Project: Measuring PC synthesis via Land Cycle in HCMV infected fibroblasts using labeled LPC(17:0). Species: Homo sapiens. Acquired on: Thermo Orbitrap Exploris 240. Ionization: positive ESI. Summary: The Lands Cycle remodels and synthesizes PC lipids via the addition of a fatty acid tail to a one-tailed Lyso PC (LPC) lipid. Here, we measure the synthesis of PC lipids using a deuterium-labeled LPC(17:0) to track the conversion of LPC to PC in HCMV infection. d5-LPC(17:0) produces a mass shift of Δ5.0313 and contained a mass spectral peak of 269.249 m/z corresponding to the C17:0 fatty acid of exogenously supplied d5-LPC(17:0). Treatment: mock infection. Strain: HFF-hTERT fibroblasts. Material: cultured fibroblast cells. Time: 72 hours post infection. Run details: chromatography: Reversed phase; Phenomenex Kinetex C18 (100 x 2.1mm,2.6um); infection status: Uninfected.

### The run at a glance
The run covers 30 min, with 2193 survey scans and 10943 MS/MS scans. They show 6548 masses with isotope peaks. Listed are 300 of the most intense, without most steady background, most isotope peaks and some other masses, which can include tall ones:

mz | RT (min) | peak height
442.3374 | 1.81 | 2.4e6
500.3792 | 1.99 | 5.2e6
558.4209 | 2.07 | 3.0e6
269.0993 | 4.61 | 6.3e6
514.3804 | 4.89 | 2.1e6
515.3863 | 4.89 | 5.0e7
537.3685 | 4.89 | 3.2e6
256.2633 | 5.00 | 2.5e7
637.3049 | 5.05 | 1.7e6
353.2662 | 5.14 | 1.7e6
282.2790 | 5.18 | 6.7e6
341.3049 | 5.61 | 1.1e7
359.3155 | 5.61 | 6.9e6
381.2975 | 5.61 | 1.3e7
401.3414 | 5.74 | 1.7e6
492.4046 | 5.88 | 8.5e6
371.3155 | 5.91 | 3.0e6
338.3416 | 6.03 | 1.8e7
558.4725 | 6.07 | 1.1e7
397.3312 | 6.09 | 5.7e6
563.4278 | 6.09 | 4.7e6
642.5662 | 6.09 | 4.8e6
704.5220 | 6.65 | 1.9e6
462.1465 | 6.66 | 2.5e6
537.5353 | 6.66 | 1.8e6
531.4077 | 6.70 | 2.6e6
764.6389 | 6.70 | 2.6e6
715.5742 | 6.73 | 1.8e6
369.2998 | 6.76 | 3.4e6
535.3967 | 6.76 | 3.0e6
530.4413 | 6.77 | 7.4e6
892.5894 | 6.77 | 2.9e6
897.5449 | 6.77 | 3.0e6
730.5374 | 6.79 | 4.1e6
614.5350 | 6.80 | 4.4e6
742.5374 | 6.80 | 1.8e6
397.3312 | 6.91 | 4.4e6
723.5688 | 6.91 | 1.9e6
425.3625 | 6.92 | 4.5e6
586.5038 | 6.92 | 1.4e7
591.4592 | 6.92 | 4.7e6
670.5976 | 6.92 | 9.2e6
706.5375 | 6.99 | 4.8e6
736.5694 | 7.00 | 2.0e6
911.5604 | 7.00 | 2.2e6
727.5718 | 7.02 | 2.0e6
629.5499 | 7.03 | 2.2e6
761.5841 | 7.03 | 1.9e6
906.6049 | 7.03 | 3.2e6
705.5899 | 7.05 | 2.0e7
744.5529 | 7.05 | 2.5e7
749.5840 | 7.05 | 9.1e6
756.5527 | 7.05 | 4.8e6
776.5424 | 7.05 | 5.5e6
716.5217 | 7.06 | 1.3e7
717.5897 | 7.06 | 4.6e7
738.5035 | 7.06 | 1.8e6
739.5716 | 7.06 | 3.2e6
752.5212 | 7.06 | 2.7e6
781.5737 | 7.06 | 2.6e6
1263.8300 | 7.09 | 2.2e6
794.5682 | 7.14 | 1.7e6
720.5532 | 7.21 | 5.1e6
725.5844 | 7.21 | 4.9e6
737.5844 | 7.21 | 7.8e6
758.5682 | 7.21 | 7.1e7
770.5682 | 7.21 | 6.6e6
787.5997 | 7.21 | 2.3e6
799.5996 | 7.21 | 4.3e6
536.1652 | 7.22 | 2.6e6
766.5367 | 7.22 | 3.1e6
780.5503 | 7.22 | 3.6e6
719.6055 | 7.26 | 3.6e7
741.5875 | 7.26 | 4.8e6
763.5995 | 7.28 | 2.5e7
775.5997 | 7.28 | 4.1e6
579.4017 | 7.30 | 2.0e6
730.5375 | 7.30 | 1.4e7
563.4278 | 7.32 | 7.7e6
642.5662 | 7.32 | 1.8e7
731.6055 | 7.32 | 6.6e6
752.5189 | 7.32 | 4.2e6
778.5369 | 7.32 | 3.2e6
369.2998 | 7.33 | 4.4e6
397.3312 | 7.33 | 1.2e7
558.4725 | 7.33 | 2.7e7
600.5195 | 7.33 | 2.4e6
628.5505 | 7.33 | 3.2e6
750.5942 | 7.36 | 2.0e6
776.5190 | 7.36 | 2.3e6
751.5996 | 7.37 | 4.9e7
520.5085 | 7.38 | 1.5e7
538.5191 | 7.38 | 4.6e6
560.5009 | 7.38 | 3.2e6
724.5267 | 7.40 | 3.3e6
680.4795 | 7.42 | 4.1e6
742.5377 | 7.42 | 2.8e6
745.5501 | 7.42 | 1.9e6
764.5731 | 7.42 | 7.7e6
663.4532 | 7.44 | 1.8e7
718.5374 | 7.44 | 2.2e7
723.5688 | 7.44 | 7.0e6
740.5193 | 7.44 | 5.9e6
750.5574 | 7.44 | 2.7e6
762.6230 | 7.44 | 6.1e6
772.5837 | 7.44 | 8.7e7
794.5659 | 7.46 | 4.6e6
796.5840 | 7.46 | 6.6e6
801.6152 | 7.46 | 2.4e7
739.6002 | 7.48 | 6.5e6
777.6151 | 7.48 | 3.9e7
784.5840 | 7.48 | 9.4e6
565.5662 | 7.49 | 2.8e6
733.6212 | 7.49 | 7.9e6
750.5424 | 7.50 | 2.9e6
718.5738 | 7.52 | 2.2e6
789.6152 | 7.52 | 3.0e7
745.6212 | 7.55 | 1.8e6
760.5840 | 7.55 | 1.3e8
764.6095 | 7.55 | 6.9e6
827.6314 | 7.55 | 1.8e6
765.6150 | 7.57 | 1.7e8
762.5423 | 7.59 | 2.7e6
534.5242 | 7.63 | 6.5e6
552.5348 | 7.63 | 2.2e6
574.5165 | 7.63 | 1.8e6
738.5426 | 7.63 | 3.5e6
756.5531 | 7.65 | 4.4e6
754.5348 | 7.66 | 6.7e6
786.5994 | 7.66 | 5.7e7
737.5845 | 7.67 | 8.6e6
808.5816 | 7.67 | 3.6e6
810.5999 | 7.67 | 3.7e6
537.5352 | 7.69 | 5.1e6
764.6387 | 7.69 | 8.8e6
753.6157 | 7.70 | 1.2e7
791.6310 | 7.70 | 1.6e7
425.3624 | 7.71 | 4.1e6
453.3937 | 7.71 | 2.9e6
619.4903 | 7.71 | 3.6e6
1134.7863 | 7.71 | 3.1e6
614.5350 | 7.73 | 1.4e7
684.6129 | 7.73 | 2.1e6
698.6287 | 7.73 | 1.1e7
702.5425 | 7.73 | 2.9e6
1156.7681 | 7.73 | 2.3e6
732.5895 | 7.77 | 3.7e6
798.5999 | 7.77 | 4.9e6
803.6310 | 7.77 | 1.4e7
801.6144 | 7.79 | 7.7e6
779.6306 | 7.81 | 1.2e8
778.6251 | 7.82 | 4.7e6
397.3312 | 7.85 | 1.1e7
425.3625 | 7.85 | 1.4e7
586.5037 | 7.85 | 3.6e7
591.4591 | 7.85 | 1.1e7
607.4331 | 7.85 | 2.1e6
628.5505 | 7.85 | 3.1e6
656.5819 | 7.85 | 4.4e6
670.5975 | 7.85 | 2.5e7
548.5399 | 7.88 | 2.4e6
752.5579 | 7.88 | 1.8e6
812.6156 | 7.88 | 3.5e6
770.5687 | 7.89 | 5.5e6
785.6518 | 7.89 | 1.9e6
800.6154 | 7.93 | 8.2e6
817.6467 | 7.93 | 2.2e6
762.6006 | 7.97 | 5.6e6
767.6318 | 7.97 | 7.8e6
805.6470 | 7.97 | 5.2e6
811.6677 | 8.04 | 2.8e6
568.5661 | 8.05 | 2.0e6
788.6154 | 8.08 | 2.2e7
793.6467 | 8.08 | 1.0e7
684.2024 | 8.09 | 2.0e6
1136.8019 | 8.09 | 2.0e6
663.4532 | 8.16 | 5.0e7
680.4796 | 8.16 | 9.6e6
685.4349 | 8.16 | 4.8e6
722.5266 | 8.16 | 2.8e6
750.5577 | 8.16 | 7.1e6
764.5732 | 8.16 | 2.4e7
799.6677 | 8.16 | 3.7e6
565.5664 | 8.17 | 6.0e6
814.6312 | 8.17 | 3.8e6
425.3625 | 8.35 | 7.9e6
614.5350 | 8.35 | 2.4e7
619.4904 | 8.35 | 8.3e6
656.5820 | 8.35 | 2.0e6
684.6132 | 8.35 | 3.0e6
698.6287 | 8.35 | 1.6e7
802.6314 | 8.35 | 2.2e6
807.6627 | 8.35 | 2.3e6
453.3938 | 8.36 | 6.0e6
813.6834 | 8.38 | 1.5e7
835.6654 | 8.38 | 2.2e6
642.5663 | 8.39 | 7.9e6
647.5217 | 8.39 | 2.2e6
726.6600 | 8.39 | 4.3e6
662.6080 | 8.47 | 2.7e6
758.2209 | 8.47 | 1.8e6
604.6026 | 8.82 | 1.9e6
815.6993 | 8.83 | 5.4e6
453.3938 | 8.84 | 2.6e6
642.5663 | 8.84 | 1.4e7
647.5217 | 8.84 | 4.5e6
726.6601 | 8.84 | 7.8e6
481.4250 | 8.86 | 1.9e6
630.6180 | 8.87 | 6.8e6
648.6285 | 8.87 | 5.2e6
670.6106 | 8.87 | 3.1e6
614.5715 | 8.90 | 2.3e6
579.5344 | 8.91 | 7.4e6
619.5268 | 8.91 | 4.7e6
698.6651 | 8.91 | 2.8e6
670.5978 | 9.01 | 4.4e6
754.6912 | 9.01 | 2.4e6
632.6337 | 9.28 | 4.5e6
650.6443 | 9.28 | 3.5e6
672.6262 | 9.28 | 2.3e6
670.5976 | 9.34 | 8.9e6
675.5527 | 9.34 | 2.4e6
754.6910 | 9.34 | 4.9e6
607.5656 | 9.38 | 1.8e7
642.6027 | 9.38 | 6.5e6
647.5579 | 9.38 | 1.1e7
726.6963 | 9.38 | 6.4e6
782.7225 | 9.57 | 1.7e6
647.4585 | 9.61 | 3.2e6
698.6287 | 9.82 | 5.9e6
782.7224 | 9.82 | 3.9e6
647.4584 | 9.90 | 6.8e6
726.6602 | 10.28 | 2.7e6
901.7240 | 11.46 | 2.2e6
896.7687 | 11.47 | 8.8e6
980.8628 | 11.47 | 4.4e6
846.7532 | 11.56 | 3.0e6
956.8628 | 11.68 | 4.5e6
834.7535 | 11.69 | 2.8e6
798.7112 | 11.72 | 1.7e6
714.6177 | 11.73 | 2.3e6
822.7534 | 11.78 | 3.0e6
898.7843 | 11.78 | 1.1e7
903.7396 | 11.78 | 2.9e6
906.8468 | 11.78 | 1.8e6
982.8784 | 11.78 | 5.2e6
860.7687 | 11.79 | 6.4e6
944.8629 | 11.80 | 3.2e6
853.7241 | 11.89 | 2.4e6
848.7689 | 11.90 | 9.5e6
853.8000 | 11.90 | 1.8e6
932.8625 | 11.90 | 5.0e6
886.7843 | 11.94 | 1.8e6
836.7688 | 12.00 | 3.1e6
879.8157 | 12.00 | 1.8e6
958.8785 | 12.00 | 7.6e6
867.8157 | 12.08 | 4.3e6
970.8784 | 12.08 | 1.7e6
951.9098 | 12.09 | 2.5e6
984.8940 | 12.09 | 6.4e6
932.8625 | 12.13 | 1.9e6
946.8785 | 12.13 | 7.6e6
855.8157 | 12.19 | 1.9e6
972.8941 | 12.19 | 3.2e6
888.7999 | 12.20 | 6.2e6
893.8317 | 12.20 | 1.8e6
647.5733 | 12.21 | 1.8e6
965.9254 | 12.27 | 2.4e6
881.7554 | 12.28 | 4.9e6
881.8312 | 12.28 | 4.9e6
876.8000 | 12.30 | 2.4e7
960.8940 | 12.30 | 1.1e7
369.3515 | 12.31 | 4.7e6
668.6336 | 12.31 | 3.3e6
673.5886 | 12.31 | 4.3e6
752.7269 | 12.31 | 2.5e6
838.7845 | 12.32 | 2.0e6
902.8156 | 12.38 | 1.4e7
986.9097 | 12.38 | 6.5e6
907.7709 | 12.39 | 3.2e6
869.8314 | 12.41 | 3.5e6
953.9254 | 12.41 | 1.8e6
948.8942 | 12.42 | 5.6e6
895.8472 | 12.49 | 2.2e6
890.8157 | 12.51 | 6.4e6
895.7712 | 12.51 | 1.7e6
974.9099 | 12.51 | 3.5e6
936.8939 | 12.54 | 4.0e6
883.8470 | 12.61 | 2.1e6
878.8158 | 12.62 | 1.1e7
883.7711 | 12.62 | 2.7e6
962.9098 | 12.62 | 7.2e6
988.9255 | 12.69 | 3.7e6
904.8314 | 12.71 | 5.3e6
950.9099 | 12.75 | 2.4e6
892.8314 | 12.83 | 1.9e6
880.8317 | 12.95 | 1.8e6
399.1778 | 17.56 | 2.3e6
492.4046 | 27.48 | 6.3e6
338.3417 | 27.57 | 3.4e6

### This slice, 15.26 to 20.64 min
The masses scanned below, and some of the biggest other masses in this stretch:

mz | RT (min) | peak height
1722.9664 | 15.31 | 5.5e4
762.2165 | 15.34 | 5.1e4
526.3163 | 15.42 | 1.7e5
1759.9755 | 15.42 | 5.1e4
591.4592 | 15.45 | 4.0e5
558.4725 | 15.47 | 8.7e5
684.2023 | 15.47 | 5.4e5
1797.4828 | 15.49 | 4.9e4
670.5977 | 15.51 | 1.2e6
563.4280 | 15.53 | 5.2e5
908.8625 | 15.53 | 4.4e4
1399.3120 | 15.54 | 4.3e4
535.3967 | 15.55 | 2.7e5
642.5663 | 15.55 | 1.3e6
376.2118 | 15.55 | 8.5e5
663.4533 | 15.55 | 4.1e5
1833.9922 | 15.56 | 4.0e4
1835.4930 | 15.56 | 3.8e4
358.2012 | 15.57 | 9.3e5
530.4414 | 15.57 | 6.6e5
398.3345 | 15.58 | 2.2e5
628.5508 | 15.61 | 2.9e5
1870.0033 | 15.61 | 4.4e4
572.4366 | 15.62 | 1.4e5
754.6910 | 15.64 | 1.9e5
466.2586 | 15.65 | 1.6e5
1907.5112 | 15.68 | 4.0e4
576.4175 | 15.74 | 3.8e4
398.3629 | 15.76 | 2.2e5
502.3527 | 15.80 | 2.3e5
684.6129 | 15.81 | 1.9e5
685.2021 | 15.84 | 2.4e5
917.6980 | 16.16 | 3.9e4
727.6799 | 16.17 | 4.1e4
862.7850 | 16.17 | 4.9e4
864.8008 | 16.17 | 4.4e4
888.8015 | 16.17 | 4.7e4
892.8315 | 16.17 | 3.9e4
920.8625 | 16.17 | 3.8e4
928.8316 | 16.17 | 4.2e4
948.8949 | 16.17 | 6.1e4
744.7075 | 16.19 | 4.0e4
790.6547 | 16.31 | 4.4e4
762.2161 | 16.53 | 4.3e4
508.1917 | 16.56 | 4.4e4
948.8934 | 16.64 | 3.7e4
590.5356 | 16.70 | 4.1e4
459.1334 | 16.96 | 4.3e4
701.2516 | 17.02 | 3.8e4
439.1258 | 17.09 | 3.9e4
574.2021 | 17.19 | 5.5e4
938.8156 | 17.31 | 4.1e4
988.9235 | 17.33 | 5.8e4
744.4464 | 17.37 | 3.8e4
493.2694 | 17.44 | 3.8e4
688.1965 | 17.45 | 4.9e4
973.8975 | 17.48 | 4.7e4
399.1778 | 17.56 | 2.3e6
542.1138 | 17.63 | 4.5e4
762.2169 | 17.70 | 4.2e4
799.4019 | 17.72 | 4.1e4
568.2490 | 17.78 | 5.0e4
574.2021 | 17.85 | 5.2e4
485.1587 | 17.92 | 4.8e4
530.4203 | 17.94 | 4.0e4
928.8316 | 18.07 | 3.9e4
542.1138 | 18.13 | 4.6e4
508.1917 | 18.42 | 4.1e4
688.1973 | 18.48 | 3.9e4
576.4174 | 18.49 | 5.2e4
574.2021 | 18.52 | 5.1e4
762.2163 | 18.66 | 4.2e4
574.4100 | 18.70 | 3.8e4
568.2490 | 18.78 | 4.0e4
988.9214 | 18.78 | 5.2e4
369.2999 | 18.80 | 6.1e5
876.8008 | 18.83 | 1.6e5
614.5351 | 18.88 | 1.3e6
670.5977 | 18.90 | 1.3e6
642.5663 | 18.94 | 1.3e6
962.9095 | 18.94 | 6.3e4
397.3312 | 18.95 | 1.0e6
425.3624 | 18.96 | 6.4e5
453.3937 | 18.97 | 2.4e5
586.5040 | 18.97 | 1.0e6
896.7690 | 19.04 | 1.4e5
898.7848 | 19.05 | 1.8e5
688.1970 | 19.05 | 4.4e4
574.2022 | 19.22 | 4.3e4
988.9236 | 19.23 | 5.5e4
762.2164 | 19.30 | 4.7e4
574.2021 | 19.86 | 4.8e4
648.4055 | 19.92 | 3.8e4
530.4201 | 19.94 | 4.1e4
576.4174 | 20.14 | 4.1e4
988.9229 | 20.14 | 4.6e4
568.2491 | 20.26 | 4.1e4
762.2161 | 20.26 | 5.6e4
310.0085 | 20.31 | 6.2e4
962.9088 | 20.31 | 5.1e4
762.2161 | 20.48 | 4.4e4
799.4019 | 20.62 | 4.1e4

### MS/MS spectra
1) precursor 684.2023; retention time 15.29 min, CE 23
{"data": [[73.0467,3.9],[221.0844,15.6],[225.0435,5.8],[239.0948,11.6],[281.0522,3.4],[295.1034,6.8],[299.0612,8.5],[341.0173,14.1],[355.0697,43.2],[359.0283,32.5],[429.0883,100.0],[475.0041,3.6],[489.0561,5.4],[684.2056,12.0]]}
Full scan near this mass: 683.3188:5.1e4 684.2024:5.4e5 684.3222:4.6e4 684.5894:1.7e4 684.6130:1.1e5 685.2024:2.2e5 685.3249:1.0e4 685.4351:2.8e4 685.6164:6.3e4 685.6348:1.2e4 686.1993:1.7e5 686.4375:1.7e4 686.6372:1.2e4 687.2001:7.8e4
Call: Reads as siloxane background ion.

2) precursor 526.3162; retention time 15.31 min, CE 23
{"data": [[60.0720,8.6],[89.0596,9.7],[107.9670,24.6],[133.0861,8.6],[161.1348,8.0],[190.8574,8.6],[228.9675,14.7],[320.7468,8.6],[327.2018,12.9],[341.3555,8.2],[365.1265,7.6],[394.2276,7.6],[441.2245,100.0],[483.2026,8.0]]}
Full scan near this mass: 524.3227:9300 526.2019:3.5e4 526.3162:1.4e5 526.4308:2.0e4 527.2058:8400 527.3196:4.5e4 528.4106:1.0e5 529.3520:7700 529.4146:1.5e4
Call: No confident match or formula.

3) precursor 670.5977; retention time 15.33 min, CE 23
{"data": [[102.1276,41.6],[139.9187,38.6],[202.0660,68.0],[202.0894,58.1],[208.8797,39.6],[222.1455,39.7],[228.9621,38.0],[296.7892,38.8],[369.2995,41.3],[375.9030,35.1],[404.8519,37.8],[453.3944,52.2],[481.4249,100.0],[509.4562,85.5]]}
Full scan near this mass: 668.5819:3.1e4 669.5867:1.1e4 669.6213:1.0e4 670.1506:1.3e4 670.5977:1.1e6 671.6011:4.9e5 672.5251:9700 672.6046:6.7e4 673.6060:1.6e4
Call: Best ion formula, uncertain: C40H80NO6+.

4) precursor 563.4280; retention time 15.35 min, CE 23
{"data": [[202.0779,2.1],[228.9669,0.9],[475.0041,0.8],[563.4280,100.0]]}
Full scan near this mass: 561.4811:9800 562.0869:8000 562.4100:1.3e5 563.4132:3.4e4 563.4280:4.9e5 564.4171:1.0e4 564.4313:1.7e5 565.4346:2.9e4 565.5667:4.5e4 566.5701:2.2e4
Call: Best ion formula, uncertain: C32H60NaO6+. A better scan would help confirm this.

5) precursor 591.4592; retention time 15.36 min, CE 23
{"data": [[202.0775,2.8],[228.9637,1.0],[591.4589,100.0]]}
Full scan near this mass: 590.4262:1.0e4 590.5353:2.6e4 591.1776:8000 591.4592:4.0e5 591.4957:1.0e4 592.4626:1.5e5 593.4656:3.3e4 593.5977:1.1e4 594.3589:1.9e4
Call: Best ion formula, uncertain: C34H64NaO6+. A better scan would help confirm this.

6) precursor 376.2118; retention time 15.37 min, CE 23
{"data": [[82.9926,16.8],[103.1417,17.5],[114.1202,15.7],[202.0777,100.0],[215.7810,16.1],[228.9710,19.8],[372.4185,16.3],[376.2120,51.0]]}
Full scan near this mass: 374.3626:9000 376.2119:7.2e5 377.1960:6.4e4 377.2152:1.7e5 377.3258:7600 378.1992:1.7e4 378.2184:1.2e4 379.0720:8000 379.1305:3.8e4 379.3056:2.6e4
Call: Best ion formula, uncertain: C21H30NO5+. A better scan would help confirm this.

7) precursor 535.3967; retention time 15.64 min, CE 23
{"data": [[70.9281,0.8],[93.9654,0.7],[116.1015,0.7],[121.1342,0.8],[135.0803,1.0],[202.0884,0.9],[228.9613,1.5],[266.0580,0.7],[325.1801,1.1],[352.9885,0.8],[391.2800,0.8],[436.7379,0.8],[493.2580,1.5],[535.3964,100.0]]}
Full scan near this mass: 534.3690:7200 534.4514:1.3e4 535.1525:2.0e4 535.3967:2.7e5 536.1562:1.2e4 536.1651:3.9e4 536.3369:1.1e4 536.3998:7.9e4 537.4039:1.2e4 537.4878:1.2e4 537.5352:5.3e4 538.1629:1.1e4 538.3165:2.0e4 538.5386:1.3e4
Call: Best ion formula, uncertain: C30H56NaO6+. Another ion of the same compound would help confirm this.

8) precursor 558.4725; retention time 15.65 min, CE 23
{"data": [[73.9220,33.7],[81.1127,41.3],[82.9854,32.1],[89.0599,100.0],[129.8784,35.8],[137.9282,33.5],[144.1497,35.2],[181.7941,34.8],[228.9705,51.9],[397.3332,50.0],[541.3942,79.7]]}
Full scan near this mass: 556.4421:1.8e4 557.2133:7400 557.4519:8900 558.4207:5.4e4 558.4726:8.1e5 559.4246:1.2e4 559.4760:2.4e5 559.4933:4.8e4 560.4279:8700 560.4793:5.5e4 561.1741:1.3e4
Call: Best ion formula, uncertain: C32H64NO6+.

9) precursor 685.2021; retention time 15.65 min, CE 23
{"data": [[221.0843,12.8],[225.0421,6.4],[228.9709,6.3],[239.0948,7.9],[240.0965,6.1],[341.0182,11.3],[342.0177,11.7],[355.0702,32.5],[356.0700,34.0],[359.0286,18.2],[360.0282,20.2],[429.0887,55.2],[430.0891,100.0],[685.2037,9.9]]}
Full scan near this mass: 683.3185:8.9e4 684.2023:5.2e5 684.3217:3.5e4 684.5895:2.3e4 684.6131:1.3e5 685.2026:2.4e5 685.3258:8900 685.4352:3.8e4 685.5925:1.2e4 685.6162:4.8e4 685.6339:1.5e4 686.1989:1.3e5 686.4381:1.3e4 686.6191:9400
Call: Reads as siloxane background ion. The spectrum may be mixed.

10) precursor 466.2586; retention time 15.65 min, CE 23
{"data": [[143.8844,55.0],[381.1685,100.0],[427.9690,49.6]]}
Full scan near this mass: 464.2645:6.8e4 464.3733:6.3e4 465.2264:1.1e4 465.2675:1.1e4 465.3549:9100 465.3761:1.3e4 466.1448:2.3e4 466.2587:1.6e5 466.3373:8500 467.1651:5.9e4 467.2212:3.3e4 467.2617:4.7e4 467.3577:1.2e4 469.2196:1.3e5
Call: Best ion formula, uncertain: C28H36NO5+.

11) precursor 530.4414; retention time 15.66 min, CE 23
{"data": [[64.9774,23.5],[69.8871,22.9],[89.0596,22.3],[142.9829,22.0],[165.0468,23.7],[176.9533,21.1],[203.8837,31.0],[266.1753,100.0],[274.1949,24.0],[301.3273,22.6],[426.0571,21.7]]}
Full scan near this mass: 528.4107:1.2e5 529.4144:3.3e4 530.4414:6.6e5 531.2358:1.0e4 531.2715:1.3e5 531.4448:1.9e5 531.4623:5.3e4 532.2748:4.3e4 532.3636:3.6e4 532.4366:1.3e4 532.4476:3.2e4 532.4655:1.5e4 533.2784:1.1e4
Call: Best ion formula, uncertain: C30H60NO6+. Some main peaks are unassigned, so the spectrum may be mixed.

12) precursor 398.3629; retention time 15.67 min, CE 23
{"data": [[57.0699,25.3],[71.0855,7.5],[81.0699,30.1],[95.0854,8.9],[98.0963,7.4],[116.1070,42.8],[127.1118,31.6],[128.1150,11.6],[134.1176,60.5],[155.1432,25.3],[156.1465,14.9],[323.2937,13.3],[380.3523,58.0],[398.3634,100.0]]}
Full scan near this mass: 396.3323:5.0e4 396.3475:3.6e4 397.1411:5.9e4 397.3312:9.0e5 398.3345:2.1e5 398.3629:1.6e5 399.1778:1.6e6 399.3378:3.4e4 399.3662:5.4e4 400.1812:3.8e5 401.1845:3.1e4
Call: A weak lead: FA 18:1 amide of diisopropanolamine, C24H47NO3, [M+H]+. The spectrum may be mixed.
Fragment ions:
57.0699: C4H9+
71.0855: C5H11+
81.0699: C6H9+
95.0854: C7H11+
98.0963: C6H12N+
116.1070: C6H14NO+
127.1118: C8H15O+
134.1176: C6H16NO2+
155.1432: C10H19O+
323.2937: C21H39O2+ (C3H9NO lost)
380.3523: C24H46NO2+ (H2O lost)
398.3634: precursor

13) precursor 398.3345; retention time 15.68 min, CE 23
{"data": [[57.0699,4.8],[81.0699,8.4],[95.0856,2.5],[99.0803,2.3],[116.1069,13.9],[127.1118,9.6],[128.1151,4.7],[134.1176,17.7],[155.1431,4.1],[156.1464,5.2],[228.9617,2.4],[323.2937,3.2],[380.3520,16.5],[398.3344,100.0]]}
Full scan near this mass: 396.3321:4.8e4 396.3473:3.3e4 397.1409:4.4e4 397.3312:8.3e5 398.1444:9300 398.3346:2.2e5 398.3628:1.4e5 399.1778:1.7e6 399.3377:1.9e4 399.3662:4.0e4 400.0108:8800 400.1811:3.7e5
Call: Ion formula C24H45O4+; adduct and structure open. The selected precursor is its M+1 isotope peak.

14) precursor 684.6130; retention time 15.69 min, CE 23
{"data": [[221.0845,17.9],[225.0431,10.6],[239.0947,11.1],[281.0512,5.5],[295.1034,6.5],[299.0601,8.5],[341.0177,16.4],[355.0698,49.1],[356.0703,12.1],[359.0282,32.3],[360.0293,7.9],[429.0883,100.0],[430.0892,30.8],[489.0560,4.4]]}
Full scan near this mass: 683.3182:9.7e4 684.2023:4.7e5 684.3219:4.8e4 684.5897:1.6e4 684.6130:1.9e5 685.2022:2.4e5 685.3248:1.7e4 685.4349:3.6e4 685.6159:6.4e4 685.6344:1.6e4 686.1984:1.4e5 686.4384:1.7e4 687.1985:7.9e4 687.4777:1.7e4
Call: Reads as siloxane background ion. The spectrum may be mixed.

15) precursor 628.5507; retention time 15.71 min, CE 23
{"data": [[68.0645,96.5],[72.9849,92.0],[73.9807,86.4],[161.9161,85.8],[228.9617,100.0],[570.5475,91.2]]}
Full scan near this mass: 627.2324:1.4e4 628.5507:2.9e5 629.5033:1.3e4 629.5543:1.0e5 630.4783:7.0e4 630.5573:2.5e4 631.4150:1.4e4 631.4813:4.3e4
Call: Best ion formula, uncertain: C37H74NO6+. Some main peaks are unassigned, so the spectrum may be mixed.

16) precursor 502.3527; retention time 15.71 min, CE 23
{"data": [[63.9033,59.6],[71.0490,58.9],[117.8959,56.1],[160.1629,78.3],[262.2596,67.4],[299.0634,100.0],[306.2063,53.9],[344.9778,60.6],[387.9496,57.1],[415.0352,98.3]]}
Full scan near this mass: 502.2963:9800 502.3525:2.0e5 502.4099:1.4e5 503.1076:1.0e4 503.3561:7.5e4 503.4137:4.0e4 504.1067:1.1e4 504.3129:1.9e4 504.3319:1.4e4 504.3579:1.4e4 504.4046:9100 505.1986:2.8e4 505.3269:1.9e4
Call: Reads as siloxane background ion. A better scan would help confirm this.

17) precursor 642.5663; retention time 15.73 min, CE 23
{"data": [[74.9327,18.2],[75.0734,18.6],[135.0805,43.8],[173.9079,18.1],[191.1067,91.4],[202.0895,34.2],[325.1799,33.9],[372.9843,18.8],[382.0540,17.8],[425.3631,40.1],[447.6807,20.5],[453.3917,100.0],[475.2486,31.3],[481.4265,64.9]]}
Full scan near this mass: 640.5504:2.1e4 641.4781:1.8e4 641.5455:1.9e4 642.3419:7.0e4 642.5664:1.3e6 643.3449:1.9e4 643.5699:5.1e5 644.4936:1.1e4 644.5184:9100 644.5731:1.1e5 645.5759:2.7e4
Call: Ion formula C38H76NO6+; adduct and structure open.

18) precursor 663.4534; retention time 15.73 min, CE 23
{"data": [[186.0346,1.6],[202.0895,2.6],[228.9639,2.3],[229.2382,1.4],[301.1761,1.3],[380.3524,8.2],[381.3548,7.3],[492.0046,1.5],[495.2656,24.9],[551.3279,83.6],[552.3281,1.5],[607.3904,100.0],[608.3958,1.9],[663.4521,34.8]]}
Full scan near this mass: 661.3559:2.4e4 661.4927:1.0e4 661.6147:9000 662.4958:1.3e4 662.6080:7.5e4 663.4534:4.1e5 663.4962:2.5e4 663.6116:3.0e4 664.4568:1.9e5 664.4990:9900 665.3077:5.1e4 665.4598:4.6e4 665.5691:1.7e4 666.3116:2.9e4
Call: [M+H]+ of C42H63O4P, probably Tris(2,4-di-tert-butylphenyl)phosphate, CC(C)(C)c1ccc(OP(=O)(Oc2ccc(C(C)(C)C)cc2C(C)(C)C)Oc2ccc(C(C)(C)C)cc2C(C)(C)C)c(C(C)(C)C)c1.
Ranked candidates for C42H63O4P [M+H]+:
Tris(2,4-di-tert-butylphenyl)phosphate, CC(C)(C)c1ccc(OP(=O)(Oc2ccc(C(C)(C)C)cc2C(C)(C)C)Oc2ccc(C(C)(C)C)cc2C(C)(C)C)c(C(C)(C)C)c1: 0.78
none of these: 0.22
Fragment ions:
495.2656: C30H40O4P+
551.3279: C34H48O4P+
607.3904: C38H56O4P+ (C4H8 lost)
663.4521: precursor

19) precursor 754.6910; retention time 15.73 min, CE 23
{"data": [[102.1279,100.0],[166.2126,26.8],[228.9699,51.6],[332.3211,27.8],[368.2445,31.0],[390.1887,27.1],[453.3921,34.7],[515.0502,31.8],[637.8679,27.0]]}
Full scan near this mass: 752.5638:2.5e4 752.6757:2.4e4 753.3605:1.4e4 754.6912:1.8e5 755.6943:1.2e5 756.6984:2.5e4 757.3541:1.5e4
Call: Best ion formula, uncertain: C46H92NO6+.

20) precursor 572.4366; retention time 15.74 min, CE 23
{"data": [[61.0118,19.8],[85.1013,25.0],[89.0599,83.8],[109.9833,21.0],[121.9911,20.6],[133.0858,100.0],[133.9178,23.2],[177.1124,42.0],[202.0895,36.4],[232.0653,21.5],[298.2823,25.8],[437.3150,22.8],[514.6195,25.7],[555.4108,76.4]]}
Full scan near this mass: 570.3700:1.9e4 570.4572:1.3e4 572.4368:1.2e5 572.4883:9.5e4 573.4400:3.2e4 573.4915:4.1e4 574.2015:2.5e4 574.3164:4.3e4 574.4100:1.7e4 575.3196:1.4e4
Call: Best ion formula, uncertain: C28H62NO10+.
Fragment ions:
85.1013: C6H13+
89.0599: C4H9O2+
133.0858: C6H13O3+
177.1124: C8H17O4+
232.0653: C5H14NO9+
555.4108: C28H59O10+ (NH3 lost)

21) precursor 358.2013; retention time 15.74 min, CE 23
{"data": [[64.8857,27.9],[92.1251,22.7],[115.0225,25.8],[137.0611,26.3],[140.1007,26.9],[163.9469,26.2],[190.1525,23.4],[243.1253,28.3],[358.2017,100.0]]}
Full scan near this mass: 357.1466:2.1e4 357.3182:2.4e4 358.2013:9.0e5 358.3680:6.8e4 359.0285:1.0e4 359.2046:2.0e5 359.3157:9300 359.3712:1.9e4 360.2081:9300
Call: Best ion formula, uncertain: C21H28NO4+. A better scan would help confirm this.

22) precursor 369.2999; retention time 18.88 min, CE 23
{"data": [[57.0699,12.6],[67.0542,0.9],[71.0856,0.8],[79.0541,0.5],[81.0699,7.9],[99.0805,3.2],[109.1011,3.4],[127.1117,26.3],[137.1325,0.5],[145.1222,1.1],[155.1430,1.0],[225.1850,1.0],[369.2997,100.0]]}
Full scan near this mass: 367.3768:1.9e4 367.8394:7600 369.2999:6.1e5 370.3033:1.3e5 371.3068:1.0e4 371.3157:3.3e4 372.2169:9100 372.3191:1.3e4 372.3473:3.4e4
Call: Ion formula C22H41O4+; adduct and structure open. Class: Fatty Acyls. Possibly formed in the source.
Fragment ions:
57.0699: C4H9+
81.0699: C6H9+
99.0805: C6H11O+
109.1011: C8H13+
127.1117: C8H15O+
145.1222: C8H17O2+
369.2997: precursor

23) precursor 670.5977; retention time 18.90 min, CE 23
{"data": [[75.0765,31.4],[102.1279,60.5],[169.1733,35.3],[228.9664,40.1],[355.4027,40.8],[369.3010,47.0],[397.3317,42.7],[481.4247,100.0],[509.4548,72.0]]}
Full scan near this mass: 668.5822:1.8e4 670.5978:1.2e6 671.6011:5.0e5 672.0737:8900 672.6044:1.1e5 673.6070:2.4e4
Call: Ion formula C40H80NO6+; adduct and structure open. Class: Glycerolipids.
Fragment ions:
369.3010: C22H41O4+
397.3317: C24H45O4+
481.4247: C30H57O4+
509.4548: C32H61O4+

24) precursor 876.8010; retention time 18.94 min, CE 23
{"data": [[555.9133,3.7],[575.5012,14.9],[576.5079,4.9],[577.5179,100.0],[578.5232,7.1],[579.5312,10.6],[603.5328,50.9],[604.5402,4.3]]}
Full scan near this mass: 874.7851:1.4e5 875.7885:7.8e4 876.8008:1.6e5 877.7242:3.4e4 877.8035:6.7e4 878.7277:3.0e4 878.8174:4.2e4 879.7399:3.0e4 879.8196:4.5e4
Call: Level 3: TG 52:2 | C55H102O6 | [M+NH4]+.
Fragment ions:
577.5179: C37H69O4+
603.5328: C39H71O4+

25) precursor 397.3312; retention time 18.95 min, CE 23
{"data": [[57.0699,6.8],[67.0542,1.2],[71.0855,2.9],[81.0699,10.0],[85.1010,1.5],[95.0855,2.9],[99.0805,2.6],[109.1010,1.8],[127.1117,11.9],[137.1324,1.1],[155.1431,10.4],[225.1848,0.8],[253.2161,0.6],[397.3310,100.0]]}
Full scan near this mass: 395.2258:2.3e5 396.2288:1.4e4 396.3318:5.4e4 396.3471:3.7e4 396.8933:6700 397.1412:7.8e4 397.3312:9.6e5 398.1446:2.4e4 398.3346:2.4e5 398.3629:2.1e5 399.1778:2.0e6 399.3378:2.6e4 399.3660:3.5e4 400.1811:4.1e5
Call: Ion formula C24H45O4+; adduct and structure open. Class: Fatty Acyls. Possibly formed in the source.
Fragment ions:
57.0699: C4H9+
67.0542: C5H7+
71.0855: C5H11+
81.0699: C6H9+
85.1010: C6H13+
95.0855: C7H11+
99.0805: C6H11O+
109.1010: C8H13+
127.1117: C8H15O+
137.1324: C10H17+
155.1431: C10H19O+
225.1848: C14H25O2+
253.2161: C16H29O2+
397.3310: precursor

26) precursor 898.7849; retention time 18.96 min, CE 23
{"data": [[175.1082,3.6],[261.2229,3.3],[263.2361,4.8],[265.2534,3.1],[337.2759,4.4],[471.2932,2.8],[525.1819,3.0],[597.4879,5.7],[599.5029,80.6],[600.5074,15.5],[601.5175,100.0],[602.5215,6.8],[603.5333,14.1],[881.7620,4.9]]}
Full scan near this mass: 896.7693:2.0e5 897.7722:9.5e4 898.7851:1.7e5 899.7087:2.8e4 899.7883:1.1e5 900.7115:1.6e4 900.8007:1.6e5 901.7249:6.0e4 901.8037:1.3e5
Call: triacylglycerol; TG 54:5; C57H100O6; [M+NH4]+.
Fragment ions:
263.2361: C18H31O+
597.4879: C39H65O4+
599.5029: C39H67O4+
601.5175: C39H69O4+
603.5333: C39H71O4+
881.7620: C57H101O6+ (NH3 lost)

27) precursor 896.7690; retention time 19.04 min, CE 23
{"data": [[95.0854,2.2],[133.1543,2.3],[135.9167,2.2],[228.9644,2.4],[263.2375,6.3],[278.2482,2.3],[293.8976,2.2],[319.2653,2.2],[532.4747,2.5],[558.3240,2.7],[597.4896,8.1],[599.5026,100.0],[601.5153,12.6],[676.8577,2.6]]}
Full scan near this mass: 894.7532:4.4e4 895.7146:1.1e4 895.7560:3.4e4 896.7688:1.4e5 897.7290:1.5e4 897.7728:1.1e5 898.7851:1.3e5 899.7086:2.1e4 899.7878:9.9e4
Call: [M+NH4]+ of TG 54:6, C57H98O6 (rule-based lipid annotation). Only the total of carbons and double bonds is known.
Fragment ions:
263.2375: C18H31O+
597.4896: C39H65O4+
599.5026: C39H67O4+

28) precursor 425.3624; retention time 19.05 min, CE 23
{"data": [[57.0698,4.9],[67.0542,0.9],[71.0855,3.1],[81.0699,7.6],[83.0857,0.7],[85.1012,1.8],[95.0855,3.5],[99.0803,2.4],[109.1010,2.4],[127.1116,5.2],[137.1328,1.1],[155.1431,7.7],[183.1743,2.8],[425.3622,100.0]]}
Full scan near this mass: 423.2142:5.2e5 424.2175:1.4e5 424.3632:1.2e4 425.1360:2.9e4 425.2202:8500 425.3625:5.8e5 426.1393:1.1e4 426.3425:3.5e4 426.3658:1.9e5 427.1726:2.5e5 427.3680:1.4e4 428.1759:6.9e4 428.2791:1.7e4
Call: Ion formula C26H49O4+; adduct and structure open. Possibly formed in the source.
Fragment ions:
57.0698: C4H9+
67.0542: C5H7+
71.0855: C5H11+
81.0699: C6H9+
83.0857: C6H11+
85.1012: C6H13+
95.0855: C7H11+
99.0803: C6H11O+
109.1010: C8H13+
127.1116: C8H15O+
137.1328: C10H17+
155.1431: C10H19O+
183.1743: C12H23O+
425.3622: precursor

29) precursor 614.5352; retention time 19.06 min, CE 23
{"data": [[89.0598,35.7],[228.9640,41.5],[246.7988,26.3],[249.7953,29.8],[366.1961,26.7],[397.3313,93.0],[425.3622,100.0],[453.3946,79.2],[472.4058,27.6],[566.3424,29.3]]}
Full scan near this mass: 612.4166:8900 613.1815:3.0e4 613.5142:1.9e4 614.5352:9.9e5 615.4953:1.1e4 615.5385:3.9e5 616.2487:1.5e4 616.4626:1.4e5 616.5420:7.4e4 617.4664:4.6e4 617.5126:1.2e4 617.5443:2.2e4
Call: Best ion formula, uncertain: C36H72NO6+.
Fragment ions:
397.3313: C24H45O4+
425.3622: C26H49O4+
453.3946: C28H53O4+

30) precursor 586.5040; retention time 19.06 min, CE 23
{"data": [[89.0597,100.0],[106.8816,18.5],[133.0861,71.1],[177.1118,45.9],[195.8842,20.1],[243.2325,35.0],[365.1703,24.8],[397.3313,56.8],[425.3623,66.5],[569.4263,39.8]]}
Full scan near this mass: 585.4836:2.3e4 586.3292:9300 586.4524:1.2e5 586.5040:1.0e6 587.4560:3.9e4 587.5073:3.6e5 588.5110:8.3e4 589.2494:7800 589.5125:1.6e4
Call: Best ion formula, uncertain: C34H68NO6+.
Fragment ions:
243.2325: C15H31O2+
397.3313: C24H45O4+
425.3623: C26H49O4+

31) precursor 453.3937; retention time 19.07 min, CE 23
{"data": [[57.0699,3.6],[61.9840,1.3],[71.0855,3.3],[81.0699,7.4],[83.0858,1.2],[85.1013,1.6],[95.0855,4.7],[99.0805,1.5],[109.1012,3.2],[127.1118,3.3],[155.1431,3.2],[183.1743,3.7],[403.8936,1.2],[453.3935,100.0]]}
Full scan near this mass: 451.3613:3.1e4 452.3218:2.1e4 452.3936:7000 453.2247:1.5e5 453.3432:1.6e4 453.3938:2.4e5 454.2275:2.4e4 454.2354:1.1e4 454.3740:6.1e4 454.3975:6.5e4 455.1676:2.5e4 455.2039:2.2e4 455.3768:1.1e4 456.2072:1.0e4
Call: Ion formula C28H53O4+; adduct and structure open. Possibly formed in the source.
Fragment ions:
57.0699: C4H9+
71.0855: C5H11+
81.0699: C6H9+
83.0858: C6H11+
85.1013: C6H13+
95.0855: C7H11+
99.0805: C6H11O+
109.1012: C8H13+
127.1118: C8H15O+
155.1431: C10H19O+
183.1743: C12H23O+
453.3935: precursor

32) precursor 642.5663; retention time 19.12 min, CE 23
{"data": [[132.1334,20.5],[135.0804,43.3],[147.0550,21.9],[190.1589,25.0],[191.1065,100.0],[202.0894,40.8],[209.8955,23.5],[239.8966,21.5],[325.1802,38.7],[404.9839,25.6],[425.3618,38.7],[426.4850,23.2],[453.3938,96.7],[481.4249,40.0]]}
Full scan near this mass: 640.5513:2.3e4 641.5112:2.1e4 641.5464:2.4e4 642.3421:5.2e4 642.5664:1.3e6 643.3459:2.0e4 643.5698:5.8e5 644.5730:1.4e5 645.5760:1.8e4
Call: Ion formula C38H76NO6+; adduct and structure open.
Fragment ions:
135.0804: C9H11O+
190.1589: C13H20N+
191.1065: C12H15O2+
425.3618: C26H49O4+
453.3938: C28H53O4+
481.4249: C30H57O4+

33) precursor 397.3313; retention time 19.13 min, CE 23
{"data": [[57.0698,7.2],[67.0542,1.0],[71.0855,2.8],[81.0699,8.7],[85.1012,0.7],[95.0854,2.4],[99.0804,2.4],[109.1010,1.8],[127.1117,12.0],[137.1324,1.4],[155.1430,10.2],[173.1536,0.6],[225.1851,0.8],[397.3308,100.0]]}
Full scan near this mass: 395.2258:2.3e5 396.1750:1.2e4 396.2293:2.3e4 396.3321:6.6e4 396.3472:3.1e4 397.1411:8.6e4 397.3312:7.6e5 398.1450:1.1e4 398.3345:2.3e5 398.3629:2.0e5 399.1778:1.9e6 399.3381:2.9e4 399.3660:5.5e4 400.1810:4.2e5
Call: Ion formula C24H45O4+; adduct and structure open. Class: Fatty Acyls. Possibly formed in the source.
Fragment ions:
57.0698: C4H9+
67.0542: C5H7+
71.0855: C5H11+
81.0699: C6H9+
85.1012: C6H13+
95.0854: C7H11+
99.0804: C6H11O+
109.1010: C8H13+
127.1117: C8H15O+
137.1324: C10H17+
155.1430: C10H19O+
173.1536: C10H21O2+
225.1851: C14H25O2+
397.3308: precursor

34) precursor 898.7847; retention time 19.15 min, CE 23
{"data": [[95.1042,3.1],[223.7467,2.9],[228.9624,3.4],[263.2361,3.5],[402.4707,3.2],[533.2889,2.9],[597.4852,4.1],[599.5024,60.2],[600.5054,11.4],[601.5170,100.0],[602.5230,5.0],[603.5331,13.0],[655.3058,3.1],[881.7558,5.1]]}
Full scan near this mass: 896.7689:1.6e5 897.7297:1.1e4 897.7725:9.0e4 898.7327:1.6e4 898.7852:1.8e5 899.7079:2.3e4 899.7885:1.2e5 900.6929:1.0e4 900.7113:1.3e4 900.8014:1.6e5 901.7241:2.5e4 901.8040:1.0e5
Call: Level 3: TG 54:5 | C57H100O6 | [M+NH4]+. Only the total of carbons and double bonds is known.
Fragment ions:
599.5024: C39H67O4+
601.5170: C39H69O4+
603.5331: C39H71O4+

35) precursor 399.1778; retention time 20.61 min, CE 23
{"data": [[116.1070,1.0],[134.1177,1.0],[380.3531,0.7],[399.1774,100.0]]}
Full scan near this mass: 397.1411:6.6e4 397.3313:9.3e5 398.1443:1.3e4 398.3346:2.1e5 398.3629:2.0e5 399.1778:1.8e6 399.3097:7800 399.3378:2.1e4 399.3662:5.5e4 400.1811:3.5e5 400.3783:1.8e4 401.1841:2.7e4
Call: Best ion formula, uncertain: C21H28NaO6+. Another ion of the same compound would help confirm this.

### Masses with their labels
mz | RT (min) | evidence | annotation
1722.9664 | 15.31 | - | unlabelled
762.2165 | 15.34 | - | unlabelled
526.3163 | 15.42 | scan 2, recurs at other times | unlabelled (perhaps background, or a peak's tail)
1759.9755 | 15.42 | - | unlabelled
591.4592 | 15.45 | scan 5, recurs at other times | tentatively C34H64NaO6+ (perhaps background, or a peak's tail)
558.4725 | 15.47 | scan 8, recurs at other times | tentatively C32H64NO6+ (perhaps background, or a peak's tail)
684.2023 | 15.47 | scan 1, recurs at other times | probably a siloxane background ion (perhaps background, or a peak's tail)
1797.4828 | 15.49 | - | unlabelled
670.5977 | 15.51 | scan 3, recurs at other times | tentatively C40H80NO6+ (perhaps background, or a peak's tail)
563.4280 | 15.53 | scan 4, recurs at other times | tentatively C32H60NaO6+ (perhaps background, or a peak's tail)
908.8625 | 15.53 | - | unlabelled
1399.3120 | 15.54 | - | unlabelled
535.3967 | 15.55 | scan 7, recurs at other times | tentatively C30H56NaO6+ (perhaps background, or a peak's tail)
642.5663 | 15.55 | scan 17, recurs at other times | probably C38H76NO6+ (perhaps background, or a peak's tail)
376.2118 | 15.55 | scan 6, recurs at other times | tentatively C21H30NO5+ (perhaps background, or a peak's tail)
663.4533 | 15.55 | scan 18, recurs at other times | likely Tris(2,4-di-tert-butylphenyl)phosphate, C42H63O4P [M+H]+, usually a lab contaminant (perhaps background, or a peak's tail)
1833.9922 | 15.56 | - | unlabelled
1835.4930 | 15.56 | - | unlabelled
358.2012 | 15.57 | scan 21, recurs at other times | tentatively C21H28NO4+ (perhaps background, or a peak's tail)
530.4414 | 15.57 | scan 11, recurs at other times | tentatively C30H60NO6+ (the spectrum may be mixed) (perhaps background, or a peak's tail)
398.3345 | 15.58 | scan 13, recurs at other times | perhaps an isotope peak of C24H45O4+ (perhaps background, or a peak's tail)
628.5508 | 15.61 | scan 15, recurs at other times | tentatively C37H74NO6+ (the spectrum may be mixed) (perhaps background, or a peak's tail)
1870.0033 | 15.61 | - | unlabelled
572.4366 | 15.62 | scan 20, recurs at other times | tentatively C28H62NO10+ (perhaps background, or a peak's tail)
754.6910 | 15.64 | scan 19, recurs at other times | tentatively C46H92NO6+ (perhaps background, or a peak's tail)
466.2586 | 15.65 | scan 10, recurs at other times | tentatively C28H36NO5+ (perhaps background, or a peak's tail)
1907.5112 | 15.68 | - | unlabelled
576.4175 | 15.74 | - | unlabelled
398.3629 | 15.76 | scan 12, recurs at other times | tentatively FA 18:1 amide of diisopropanolamine, C24H47NO3 [M+H]+ (the spectrum may be mixed), usually a lab contaminant (perhaps background, or a peak's tail)
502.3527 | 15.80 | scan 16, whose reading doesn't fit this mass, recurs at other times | unlabelled (perhaps background, or a peak's tail)
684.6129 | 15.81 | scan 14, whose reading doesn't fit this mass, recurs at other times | unlabelled (perhaps background, or a peak's tail)
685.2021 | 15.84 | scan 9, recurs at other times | probably a siloxane background ion (perhaps background, or a peak's tail)
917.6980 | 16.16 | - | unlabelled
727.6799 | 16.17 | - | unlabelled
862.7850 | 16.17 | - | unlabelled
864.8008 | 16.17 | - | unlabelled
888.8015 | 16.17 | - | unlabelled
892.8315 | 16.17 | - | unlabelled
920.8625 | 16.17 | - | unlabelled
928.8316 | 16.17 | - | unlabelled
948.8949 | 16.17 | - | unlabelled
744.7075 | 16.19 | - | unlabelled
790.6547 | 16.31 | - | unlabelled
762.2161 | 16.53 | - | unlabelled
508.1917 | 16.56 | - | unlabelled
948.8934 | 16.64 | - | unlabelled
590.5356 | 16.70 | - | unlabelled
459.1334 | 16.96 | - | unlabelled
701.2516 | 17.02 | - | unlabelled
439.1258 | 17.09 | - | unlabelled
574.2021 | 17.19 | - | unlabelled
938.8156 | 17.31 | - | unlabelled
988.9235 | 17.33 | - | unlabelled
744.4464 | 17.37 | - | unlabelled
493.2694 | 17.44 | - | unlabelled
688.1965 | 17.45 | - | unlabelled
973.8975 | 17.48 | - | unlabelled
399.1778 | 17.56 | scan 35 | tentatively C21H28NaO6+
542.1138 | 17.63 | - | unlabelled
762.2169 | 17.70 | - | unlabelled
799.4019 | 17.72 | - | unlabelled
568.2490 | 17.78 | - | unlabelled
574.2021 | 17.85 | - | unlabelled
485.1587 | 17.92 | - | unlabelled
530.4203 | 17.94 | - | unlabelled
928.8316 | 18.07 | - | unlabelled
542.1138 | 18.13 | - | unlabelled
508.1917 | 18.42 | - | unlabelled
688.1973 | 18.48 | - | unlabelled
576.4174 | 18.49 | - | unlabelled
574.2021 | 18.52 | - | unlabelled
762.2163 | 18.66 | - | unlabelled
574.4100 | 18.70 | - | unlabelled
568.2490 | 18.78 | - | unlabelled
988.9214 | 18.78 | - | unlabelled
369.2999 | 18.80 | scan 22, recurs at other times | C22H41O4+ (perhaps background, or a peak's tail)
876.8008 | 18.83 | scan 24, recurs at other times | TG 52:2, C55H102O6 [M+NH4]+ (perhaps background, or a peak's tail)
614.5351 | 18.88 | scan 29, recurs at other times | tentatively C36H72NO6+ (perhaps background, or a peak's tail)
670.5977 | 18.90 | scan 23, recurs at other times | C40H80NO6+ (perhaps background, or a peak's tail)
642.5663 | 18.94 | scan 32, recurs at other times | C38H76NO6+ (perhaps background, or a peak's tail)
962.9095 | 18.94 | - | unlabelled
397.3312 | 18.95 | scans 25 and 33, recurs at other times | C24H45O4+ (perhaps background, or a peak's tail)
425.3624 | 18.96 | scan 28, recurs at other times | C26H49O4+ (perhaps background, or a peak's tail)
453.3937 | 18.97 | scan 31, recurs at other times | C28H53O4+ (perhaps background, or a peak's tail)
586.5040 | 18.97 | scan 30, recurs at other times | tentatively C34H68NO6+ (perhaps background, or a peak's tail)
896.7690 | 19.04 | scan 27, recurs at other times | TG 54:6, C57H98O6 [M+NH4]+ (perhaps background, or a peak's tail)
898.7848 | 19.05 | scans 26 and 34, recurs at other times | TG 54:5, C57H100O6 [M+NH4]+ (perhaps background, or a peak's tail)
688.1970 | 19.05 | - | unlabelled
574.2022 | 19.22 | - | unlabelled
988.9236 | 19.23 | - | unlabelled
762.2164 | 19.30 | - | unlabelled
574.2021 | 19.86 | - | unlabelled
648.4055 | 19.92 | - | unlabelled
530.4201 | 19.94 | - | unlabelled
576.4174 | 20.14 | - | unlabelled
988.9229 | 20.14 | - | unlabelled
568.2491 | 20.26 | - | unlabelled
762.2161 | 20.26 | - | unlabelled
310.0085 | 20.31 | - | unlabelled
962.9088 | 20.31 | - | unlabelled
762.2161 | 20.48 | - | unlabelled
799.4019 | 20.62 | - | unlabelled